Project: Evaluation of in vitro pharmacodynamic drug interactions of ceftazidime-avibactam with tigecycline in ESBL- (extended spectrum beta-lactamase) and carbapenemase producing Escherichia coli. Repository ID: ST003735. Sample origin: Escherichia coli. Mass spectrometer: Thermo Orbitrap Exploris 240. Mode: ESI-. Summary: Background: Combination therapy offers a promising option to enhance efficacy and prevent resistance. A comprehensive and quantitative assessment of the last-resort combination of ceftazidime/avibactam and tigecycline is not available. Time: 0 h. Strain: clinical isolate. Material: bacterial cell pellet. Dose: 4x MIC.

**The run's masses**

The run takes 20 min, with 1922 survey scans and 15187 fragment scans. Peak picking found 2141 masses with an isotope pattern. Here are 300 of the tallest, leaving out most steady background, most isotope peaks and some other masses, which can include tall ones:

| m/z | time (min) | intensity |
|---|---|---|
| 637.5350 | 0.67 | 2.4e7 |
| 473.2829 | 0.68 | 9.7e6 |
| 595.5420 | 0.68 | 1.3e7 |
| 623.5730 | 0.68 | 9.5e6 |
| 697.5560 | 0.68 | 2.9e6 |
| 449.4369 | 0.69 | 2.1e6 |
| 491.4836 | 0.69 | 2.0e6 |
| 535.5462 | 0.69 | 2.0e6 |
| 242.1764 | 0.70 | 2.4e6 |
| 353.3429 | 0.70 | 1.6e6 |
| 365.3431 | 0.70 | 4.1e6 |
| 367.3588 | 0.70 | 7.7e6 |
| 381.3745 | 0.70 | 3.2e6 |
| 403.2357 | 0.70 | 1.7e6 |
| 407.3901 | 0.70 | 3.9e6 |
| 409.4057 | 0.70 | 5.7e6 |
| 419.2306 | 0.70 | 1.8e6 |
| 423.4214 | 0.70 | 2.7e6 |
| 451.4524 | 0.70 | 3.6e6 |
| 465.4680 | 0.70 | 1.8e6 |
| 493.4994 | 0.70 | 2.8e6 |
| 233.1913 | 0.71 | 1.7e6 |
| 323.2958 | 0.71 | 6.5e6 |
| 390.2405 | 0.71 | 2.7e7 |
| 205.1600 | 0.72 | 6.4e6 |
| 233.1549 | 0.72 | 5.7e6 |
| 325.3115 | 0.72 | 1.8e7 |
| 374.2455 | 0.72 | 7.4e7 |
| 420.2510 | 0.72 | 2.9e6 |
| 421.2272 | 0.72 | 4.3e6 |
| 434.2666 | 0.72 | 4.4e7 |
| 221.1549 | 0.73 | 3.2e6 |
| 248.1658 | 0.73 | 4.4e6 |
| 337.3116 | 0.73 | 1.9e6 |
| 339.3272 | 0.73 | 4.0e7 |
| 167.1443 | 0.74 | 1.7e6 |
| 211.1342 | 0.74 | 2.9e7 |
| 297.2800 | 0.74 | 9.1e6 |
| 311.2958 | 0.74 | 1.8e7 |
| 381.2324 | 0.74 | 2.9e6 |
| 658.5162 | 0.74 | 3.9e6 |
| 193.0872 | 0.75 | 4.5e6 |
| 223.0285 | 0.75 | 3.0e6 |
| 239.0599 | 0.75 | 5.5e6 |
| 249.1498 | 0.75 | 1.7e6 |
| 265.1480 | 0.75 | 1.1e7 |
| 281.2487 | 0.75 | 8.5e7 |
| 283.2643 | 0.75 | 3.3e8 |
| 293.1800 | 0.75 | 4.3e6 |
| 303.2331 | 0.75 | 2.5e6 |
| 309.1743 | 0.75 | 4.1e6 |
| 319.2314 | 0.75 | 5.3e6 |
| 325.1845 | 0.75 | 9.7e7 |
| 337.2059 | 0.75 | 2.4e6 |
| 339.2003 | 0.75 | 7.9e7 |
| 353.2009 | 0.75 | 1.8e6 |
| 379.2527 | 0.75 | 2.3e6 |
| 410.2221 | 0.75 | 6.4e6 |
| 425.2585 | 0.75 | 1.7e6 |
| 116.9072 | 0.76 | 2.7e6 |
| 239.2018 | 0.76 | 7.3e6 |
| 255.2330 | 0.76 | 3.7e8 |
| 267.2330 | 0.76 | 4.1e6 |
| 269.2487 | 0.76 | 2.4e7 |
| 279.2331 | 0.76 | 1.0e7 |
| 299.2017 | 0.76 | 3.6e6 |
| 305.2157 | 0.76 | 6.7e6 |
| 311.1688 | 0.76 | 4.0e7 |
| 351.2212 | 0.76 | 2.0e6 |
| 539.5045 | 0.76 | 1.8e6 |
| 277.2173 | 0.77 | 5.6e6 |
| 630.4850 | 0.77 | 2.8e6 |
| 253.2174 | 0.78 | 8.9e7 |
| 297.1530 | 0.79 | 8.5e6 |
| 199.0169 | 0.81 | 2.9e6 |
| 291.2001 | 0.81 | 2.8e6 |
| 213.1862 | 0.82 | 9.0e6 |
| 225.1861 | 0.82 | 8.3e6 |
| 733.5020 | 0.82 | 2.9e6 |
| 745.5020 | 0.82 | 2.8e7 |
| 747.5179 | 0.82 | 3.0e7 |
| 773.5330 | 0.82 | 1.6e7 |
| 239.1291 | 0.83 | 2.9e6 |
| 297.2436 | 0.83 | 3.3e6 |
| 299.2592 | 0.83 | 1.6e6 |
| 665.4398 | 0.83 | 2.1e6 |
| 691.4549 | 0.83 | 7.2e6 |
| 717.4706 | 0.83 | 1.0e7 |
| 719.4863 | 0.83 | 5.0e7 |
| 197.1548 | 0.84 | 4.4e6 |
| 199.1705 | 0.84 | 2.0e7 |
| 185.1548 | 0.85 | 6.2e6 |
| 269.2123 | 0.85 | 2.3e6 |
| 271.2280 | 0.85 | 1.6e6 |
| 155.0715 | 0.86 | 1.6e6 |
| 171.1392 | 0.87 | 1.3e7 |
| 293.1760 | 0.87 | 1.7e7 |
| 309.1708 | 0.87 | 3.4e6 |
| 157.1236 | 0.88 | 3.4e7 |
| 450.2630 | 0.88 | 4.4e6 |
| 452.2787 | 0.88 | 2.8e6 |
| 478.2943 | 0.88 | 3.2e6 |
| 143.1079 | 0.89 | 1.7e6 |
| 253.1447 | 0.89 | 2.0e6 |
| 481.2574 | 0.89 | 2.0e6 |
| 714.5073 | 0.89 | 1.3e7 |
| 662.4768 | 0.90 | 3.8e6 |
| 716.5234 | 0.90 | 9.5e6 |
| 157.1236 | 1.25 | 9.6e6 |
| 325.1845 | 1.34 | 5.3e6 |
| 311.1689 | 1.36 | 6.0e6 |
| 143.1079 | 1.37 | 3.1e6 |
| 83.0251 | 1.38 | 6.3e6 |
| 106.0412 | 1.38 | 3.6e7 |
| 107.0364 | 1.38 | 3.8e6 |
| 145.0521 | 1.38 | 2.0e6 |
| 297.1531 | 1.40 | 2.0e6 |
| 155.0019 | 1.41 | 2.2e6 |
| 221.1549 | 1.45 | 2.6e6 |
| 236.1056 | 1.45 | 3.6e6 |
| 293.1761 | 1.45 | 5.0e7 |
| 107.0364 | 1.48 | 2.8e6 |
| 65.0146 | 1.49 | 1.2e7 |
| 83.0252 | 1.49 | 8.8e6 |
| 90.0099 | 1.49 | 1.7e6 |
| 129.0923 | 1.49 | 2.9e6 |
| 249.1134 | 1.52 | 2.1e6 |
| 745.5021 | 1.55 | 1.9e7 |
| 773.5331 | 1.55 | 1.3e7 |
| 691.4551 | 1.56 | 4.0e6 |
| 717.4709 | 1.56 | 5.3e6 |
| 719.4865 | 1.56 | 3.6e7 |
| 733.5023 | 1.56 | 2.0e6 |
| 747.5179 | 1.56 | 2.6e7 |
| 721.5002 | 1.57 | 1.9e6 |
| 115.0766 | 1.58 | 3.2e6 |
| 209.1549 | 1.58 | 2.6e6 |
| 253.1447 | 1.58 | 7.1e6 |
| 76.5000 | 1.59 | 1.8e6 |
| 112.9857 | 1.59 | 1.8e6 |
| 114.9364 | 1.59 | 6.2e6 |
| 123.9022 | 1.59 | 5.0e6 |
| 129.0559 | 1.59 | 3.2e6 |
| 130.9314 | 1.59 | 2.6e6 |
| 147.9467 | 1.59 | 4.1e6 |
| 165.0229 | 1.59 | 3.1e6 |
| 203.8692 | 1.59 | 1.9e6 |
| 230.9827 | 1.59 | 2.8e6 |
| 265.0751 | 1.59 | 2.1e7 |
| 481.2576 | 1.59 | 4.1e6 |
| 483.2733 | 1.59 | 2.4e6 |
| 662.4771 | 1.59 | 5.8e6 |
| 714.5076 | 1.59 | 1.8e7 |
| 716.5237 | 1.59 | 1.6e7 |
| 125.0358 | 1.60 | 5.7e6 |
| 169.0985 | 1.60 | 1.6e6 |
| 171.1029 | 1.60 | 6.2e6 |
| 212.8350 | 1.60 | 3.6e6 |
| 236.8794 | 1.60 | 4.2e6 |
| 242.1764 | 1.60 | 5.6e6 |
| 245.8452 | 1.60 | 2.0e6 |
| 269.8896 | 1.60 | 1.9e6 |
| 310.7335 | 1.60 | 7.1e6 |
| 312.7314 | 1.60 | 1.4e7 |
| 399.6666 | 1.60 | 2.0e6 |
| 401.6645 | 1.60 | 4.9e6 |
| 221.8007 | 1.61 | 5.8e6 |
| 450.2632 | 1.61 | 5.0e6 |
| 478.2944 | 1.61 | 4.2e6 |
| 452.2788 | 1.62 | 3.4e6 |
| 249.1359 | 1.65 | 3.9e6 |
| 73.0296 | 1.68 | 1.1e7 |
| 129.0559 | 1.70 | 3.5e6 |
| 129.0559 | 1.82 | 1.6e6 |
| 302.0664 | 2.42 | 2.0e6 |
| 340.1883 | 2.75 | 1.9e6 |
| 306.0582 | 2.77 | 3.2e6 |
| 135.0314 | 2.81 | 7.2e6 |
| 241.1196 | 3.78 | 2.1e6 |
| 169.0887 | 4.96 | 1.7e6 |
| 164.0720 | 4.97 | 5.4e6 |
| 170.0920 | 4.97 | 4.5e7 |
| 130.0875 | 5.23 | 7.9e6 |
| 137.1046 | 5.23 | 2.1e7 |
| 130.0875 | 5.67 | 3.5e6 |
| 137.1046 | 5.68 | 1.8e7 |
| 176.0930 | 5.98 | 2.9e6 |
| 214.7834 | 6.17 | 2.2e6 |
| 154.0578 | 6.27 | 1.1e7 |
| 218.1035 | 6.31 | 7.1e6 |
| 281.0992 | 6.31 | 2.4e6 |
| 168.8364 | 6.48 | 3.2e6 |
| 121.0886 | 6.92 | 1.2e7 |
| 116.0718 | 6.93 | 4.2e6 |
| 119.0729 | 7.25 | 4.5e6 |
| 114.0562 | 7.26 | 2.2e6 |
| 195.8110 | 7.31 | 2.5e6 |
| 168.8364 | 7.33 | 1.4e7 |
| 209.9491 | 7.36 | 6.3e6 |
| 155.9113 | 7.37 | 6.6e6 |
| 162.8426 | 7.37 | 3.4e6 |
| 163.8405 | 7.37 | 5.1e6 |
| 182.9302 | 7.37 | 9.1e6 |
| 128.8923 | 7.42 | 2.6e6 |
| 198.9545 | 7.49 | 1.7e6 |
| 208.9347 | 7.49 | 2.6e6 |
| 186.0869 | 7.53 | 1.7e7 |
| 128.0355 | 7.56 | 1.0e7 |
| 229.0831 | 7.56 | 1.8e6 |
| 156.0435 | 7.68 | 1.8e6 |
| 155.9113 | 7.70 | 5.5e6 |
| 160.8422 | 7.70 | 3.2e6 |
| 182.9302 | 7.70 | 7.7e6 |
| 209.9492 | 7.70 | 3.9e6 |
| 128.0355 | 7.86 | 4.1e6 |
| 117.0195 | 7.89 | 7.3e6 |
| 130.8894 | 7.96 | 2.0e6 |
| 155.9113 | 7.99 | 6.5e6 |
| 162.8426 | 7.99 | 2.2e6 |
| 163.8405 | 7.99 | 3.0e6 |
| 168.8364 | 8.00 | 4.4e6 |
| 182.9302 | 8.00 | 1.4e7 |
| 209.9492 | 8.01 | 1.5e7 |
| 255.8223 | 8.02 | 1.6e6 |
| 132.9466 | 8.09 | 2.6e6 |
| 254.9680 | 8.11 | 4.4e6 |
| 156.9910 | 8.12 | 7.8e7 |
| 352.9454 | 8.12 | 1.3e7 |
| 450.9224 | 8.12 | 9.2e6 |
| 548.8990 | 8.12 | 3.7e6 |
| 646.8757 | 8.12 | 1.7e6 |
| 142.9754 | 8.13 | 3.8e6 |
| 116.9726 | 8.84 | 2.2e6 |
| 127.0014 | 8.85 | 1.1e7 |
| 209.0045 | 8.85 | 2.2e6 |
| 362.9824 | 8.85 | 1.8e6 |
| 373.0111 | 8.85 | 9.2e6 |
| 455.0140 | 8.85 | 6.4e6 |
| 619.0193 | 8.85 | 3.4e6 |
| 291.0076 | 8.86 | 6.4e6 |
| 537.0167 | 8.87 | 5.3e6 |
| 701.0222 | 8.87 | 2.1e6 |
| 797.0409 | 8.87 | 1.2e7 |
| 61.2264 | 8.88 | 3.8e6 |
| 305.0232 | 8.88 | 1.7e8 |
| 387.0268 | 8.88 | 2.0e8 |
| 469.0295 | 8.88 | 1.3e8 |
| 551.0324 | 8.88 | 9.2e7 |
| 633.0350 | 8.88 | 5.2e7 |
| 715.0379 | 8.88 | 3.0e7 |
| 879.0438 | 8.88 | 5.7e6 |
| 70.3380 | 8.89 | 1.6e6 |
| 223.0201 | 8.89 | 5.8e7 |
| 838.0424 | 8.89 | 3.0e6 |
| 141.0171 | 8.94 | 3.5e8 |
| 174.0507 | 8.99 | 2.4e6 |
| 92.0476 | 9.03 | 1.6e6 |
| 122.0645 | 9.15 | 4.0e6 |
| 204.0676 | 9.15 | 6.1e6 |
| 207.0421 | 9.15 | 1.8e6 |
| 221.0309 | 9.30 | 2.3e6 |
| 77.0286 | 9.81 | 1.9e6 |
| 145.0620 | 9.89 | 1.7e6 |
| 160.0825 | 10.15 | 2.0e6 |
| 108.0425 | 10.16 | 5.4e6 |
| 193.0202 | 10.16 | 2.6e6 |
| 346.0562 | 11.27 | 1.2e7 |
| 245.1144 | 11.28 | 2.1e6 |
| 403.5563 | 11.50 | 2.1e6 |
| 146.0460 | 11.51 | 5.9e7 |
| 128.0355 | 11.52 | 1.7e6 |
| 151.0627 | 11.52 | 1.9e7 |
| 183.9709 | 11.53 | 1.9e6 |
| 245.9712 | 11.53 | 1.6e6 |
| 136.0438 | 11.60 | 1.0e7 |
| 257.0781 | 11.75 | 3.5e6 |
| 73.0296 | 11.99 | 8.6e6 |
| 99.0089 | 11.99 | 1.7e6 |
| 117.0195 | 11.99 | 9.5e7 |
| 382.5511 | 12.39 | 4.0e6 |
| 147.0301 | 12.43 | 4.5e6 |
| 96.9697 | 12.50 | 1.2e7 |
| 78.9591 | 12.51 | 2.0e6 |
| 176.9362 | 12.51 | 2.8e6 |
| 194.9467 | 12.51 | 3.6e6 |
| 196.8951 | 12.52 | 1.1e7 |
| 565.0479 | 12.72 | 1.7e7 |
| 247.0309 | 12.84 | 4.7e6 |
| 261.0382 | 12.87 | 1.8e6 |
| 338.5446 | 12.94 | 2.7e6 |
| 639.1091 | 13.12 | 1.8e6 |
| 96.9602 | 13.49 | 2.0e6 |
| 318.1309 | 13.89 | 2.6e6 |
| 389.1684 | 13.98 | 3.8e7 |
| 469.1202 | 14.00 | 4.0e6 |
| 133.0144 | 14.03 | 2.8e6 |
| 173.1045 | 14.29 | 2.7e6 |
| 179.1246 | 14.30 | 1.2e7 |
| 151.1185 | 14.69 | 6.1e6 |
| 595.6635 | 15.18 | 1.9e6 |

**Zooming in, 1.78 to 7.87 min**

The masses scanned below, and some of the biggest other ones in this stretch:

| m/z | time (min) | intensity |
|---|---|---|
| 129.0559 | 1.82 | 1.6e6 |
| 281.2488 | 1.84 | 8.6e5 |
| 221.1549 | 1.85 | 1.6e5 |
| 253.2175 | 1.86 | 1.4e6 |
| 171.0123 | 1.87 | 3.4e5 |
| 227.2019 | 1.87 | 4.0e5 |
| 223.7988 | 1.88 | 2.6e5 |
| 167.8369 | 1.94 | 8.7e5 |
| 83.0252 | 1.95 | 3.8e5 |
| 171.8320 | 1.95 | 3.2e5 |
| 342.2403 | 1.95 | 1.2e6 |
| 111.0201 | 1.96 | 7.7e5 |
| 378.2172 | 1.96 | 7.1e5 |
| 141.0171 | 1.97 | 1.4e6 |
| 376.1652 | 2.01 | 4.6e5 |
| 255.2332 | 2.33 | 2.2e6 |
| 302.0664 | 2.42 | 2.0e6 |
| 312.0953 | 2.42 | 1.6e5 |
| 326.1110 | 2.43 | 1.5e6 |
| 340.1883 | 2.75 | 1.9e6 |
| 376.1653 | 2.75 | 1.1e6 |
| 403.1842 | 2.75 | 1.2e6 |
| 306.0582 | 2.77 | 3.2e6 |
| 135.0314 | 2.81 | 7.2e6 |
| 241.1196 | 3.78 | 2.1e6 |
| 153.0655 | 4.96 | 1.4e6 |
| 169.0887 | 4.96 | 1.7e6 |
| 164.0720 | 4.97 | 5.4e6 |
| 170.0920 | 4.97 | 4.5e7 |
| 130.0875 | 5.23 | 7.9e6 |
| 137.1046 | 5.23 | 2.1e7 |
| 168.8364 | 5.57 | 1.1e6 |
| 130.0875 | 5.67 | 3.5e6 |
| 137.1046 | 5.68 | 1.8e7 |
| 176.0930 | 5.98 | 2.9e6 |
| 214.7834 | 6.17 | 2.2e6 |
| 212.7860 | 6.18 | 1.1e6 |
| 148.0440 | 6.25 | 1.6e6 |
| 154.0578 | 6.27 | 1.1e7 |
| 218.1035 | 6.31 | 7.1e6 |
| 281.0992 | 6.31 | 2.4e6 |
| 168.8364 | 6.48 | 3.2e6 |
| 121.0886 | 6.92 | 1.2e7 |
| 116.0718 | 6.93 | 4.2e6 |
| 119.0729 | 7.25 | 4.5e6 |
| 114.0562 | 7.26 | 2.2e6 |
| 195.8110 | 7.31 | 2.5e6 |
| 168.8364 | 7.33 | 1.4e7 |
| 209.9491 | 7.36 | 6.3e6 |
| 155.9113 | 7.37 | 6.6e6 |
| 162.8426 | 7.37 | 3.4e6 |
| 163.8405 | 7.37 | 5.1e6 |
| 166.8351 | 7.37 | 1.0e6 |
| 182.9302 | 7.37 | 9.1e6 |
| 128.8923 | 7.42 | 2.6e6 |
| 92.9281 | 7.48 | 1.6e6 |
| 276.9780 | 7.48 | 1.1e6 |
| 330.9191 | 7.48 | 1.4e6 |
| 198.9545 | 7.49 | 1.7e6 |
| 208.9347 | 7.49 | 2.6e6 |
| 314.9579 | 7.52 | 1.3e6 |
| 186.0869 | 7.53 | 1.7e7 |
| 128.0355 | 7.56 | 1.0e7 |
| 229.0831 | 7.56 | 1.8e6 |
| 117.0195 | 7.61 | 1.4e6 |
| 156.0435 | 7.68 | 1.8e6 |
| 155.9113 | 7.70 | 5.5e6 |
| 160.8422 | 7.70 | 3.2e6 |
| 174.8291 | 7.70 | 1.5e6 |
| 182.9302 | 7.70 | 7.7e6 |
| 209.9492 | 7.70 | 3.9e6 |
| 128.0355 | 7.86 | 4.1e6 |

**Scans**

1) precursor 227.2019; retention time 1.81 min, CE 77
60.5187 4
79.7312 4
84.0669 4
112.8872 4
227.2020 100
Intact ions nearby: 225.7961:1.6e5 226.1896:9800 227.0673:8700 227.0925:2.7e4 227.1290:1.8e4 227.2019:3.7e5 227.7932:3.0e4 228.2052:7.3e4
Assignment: Best ion formula, uncertain: C14H27O2-. This scan alone may not settle the call.

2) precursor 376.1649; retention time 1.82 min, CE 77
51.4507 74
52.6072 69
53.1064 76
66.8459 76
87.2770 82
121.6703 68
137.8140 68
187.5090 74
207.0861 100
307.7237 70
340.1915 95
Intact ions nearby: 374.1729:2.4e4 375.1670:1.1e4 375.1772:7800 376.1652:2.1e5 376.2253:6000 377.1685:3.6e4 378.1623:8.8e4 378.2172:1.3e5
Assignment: The ion is C16H27ClN3O5-. Another ion of the same compound would help confirm this. Some main peaks are unassigned, so the spectrum may be mixed.

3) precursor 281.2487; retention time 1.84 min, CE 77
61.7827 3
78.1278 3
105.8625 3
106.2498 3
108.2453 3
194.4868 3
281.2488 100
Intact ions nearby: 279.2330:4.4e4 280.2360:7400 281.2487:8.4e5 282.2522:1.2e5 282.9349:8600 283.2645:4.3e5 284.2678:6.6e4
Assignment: The ion is C18H33O2-. This scan alone may not settle the call.

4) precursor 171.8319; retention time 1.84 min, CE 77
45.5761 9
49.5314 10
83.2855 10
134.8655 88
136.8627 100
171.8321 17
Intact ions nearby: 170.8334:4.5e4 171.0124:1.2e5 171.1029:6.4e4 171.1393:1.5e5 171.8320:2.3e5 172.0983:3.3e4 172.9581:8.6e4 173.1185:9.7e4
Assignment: Reads as inorganic or metal-containing ion. This scan alone may not settle the call.

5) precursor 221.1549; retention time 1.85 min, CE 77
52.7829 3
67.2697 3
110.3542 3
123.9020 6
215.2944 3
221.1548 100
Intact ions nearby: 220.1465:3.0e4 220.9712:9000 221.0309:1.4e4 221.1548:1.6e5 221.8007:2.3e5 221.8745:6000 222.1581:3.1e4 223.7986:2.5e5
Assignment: Best ion formula, uncertain: C14H21O2-. This scan alone may not settle the call.

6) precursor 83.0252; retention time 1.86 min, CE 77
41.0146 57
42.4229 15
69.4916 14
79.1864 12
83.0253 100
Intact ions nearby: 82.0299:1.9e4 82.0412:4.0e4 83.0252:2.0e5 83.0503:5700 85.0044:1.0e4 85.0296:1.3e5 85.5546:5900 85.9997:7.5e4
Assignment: The ion is C3H3N2O-. This scan alone may not settle the call.
Ranked candidates for C3H4N2O [M-H]-: 1,3-Dihydroimidazol-2-one, O=c1[nH]cc[nH]1: 10%; other: 90%

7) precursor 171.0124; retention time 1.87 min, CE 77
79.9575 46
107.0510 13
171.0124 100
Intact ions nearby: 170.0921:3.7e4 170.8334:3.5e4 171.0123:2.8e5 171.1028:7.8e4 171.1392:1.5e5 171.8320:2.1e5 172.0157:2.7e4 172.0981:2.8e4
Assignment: [M-H]- of C7H8O3S, probably p-Toluenesulfonic acid, Cc1ccc(S(=O)(=O)O)cc1. Class: Benzene and substituted derivatives.
Annotated peaks: 107.0510: C7H7O- (loss of O2S); 171.0124: C7H7O3S- (precursor)
Ranked candidates for C7H8O3S [M-H]-: p-Toluenesulfonic acid, Cc1ccc(S(=O)(=O)O)cc1: 88%; 2-Methylbenzenesulfonic acid, Cc1ccccc1S(=O)(=O)O: 5%; other: 7%

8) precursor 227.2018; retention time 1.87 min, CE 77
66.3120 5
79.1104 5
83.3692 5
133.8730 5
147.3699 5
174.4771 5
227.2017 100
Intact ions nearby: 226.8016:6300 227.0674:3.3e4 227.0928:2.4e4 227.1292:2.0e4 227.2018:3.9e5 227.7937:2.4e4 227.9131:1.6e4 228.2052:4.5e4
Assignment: The ion is C14H27O2-. This scan alone may not settle the call.

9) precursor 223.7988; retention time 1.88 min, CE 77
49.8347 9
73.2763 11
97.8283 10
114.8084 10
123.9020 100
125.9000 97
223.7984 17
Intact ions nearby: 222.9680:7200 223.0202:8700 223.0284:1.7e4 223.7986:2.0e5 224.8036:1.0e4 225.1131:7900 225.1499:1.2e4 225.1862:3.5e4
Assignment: Reads as inorganic or metal-containing ion. This scan alone may not settle the call.

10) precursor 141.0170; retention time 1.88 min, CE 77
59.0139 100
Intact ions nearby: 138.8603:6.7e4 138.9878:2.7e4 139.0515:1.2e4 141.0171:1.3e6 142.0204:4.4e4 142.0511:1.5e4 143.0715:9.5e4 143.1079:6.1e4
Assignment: Best ion formula, uncertain: C4H6NaO4-. Another ion of the same compound would help confirm this.
Annotated peaks: 59.0139: C2H3O2- (loss of C2H3NaO2)

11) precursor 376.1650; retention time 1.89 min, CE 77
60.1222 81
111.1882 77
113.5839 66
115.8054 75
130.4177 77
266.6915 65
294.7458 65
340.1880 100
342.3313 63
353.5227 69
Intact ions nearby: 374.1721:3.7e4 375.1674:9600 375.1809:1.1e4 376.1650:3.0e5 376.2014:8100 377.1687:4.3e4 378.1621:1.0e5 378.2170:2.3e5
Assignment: The ion is C16H27ClN3O5-. Another ion of the same compound would help confirm this. Some main peaks are unassigned, so the spectrum may be mixed.

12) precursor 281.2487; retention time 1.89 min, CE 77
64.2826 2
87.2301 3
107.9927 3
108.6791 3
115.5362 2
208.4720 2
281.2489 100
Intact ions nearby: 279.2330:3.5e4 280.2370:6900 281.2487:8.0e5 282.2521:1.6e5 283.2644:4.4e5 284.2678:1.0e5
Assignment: The ion is C18H33O2-. This scan alone may not settle the call.

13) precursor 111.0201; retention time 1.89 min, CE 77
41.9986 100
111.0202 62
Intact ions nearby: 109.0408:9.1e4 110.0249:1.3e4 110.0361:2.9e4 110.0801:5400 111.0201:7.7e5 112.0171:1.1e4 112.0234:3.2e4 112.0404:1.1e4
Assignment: The ion is C4H3N2O2-. This scan alone may not settle the call.
Annotated peaks: 41.9986: CNO- (loss of C3H3NO); 111.0202: C4H3N2O2- (precursor)

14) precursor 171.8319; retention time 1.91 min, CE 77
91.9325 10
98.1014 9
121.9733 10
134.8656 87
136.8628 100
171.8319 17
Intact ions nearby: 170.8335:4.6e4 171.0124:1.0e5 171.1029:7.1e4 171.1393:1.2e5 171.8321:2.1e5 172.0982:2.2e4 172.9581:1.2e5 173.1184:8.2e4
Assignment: Reads as inorganic or metal-containing ion.

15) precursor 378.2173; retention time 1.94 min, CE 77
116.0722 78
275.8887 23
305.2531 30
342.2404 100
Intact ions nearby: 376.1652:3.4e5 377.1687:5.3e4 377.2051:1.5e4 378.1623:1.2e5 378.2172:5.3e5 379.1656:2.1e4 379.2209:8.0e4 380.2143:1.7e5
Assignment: Likely formula C17H33N3O4 ([M+Cl]-, ion C17H33ClN3O4-). This scan alone may not settle the call.
Annotated peaks: 116.0722: C5H10NO2-; 342.2404: C17H32N3O4- (loss of HCl)

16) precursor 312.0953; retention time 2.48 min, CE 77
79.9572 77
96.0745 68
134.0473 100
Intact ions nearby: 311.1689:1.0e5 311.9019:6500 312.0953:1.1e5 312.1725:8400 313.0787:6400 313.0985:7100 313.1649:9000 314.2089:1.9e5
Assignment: Best ion formula, uncertain: C11H14N5O6-.

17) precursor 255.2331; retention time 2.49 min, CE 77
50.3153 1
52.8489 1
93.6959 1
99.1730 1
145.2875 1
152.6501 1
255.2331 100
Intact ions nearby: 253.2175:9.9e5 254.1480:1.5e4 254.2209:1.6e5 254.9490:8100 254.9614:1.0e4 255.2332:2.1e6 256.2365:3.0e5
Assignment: The ion is C16H31O2-. This scan alone may not settle the call.

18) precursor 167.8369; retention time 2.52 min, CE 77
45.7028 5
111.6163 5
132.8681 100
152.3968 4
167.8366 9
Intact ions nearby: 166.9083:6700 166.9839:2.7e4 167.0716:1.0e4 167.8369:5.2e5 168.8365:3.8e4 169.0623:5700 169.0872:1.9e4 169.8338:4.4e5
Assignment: Reads as inorganic or metal-containing ion. This scan alone may not settle the call.

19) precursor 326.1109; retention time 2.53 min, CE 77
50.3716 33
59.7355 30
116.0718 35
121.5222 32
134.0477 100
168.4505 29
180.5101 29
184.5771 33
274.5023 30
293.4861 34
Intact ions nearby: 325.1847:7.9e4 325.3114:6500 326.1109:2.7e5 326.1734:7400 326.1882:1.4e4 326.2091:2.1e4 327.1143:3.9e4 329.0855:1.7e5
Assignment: Likely formula C12H17N5O6 ([M-H]-, ion C12H16N5O6-). Some main peaks are unassigned, so the spectrum may be mixed.

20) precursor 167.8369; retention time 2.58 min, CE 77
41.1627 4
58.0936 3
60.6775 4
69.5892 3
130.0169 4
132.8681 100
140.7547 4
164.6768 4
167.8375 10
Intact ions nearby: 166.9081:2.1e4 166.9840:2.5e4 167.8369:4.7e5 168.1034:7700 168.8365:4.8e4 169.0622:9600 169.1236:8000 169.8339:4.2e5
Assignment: Reads as inorganic or metal-containing ion. This scan alone may not settle the call.

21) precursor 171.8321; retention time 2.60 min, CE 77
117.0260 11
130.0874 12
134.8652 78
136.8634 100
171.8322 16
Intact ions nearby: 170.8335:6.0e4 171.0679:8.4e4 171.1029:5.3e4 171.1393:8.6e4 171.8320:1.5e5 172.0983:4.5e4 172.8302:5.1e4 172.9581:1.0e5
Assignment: Reads as inorganic or metal-containing ion. This scan alone may not settle the call.

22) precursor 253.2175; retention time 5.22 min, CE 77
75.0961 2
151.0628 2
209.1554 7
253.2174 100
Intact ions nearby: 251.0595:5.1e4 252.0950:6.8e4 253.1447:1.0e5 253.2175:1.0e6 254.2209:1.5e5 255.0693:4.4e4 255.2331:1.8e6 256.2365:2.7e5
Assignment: Likely formula C16H30O2 ([M-H]-, ion C16H29O2-).
Annotated peaks: 209.1554: C13H21O2- (loss of C3H8); 253.2174: C16H29O2- (precursor)

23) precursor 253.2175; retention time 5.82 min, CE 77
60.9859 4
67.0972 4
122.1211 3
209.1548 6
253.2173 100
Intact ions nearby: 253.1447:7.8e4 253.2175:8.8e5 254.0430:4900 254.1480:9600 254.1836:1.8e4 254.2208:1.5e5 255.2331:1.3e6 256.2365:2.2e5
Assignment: Likely formula C16H30O2 ([M-H]-, ion C16H29O2-).

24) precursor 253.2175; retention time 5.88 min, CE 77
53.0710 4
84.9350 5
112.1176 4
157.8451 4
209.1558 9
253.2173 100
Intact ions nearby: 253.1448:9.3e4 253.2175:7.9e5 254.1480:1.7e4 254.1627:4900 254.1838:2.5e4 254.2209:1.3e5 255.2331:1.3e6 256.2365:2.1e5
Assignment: Likely formula C16H30O2 ([M-H]-, ion C16H29O2-).

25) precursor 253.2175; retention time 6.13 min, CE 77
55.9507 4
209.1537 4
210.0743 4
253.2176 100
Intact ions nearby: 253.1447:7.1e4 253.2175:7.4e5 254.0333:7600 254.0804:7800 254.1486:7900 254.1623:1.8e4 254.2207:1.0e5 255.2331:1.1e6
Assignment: Likely formula C16H30O2 ([M-H]-, ion C16H29O2-).

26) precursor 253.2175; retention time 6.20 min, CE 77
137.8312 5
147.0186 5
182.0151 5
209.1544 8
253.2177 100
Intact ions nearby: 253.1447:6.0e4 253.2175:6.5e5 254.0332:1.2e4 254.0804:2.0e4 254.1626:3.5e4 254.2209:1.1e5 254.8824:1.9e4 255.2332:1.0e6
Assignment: Likely formula C16H30O2 ([M-H]-, ion C16H29O2-).

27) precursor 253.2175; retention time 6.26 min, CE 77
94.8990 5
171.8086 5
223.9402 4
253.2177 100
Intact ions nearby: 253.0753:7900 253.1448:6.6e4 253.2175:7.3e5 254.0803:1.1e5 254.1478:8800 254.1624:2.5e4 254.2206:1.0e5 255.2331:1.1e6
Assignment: Best ion formula, uncertain: C16H29O2-.

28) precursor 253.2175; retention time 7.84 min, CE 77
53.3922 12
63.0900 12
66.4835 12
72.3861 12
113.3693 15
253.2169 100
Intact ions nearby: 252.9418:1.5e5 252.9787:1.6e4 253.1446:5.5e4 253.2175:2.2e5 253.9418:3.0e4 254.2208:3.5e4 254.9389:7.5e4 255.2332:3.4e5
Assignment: The ion is C16H29O2-. This scan alone may not settle the call. The spectrum may be mixed.

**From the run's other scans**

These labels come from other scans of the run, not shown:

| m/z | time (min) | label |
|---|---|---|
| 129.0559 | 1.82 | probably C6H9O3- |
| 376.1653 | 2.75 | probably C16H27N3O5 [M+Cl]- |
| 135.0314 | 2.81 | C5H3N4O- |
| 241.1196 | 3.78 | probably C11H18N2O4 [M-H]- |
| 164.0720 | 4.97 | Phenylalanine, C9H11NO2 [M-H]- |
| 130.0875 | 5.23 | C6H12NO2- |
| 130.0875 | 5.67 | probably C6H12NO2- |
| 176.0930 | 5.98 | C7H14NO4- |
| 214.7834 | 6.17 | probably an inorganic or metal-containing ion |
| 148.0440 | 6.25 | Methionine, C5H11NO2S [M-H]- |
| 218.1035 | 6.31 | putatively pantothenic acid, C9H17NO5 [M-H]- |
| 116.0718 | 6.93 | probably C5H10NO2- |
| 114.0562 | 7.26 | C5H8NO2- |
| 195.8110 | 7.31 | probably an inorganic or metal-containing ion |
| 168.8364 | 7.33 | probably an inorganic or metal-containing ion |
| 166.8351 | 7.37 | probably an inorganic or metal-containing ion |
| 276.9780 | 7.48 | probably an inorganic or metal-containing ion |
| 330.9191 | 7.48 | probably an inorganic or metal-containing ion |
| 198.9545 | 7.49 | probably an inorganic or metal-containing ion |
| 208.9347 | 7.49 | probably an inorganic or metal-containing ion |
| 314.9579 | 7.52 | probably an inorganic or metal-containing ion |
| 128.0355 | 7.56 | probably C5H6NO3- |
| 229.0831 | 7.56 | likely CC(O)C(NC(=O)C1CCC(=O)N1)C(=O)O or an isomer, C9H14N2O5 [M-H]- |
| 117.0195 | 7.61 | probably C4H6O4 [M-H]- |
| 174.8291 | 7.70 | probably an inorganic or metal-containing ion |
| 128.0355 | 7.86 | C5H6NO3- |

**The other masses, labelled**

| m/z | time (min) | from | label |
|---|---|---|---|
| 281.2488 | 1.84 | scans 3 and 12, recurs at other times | probably C18H33O2- (perhaps background, or a peak's tail) |
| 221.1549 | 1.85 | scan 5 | tentatively C14H21O2- |
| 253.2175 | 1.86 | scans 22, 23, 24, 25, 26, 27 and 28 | probably C16H30O2 [M-H]- |
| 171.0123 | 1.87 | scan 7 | likely p-Toluenesulfonic acid, C7H8O3S [M-H]-, usually a lab contaminant |
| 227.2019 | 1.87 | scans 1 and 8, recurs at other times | tentatively C14H27O2- (perhaps background, or a peak's tail) |
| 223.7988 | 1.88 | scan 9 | probably an inorganic or metal-containing ion |
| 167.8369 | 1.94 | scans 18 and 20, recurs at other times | probably an inorganic or metal-containing ion (perhaps background, or a peak's tail) |
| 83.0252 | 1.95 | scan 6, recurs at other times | probably C3H3N2O- (perhaps background, or a peak's tail) |
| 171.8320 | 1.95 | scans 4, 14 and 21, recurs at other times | probably an inorganic or metal-containing ion (perhaps background, or a peak's tail) |
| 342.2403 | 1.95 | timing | probably [M-H]- of the molecule that gives 378.2172 (C17H33N3O4) |
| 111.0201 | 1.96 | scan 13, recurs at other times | probably C4H3N2O2- (perhaps background, or a peak's tail) |
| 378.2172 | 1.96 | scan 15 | probably C17H33N3O4 [M+Cl]- |
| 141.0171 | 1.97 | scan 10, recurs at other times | tentatively C4H6NaO4- (perhaps background, or a peak's tail) |
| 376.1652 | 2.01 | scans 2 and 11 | probably C16H27ClN3O5- (the spectrum may be mixed) |
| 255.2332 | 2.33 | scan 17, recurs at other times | probably C16H31O2- (perhaps background, or a peak's tail) |
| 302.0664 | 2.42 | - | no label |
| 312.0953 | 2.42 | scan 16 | tentatively C11H14N5O6- |
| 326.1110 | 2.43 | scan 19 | probably C12H17N5O6 [M-H]- (the spectrum may be mixed) |
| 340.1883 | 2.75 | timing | probably [M-H]- of the molecule that gives 376.1653 (C16H27N3O5) |
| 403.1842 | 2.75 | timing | probably [M+NO3]- of the molecule that gives 376.1653 (C16H27N3O5) |
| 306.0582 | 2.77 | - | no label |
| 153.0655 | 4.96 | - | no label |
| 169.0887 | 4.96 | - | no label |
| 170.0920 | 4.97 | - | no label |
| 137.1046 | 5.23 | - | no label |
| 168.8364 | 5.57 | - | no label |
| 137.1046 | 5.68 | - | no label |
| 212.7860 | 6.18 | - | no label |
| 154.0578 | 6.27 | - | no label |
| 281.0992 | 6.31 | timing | probably [M+NO3]- of the molecule that gives 218.1035 (putatively pantothenic acid) |
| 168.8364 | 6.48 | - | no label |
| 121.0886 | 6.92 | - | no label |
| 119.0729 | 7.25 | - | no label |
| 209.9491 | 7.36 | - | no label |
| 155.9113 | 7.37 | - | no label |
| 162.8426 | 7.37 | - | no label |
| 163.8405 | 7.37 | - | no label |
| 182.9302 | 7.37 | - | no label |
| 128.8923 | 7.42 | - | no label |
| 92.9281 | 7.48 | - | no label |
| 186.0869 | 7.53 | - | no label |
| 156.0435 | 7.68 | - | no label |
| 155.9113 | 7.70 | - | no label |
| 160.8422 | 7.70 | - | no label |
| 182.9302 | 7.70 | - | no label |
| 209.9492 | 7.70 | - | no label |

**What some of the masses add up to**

- At 1.96 min, 2 masses probably come from one molecule, C17H33N3O4: 378.2172 [M+Cl]- and 342.2403 [M-H]-.
- At 2.75 min, 3 masses probably come from one molecule, C16H27N3O5: 376.1653 [M+Cl]-, 340.1883 [M-H]- and 403.1842 [M+NO3]-.
- At 6.31 min, 2 masses probably come from one molecule, putatively pantothenic acid (C9H17NO5): 218.1035 [M-H]- and 281.0992 [M+NO3]-.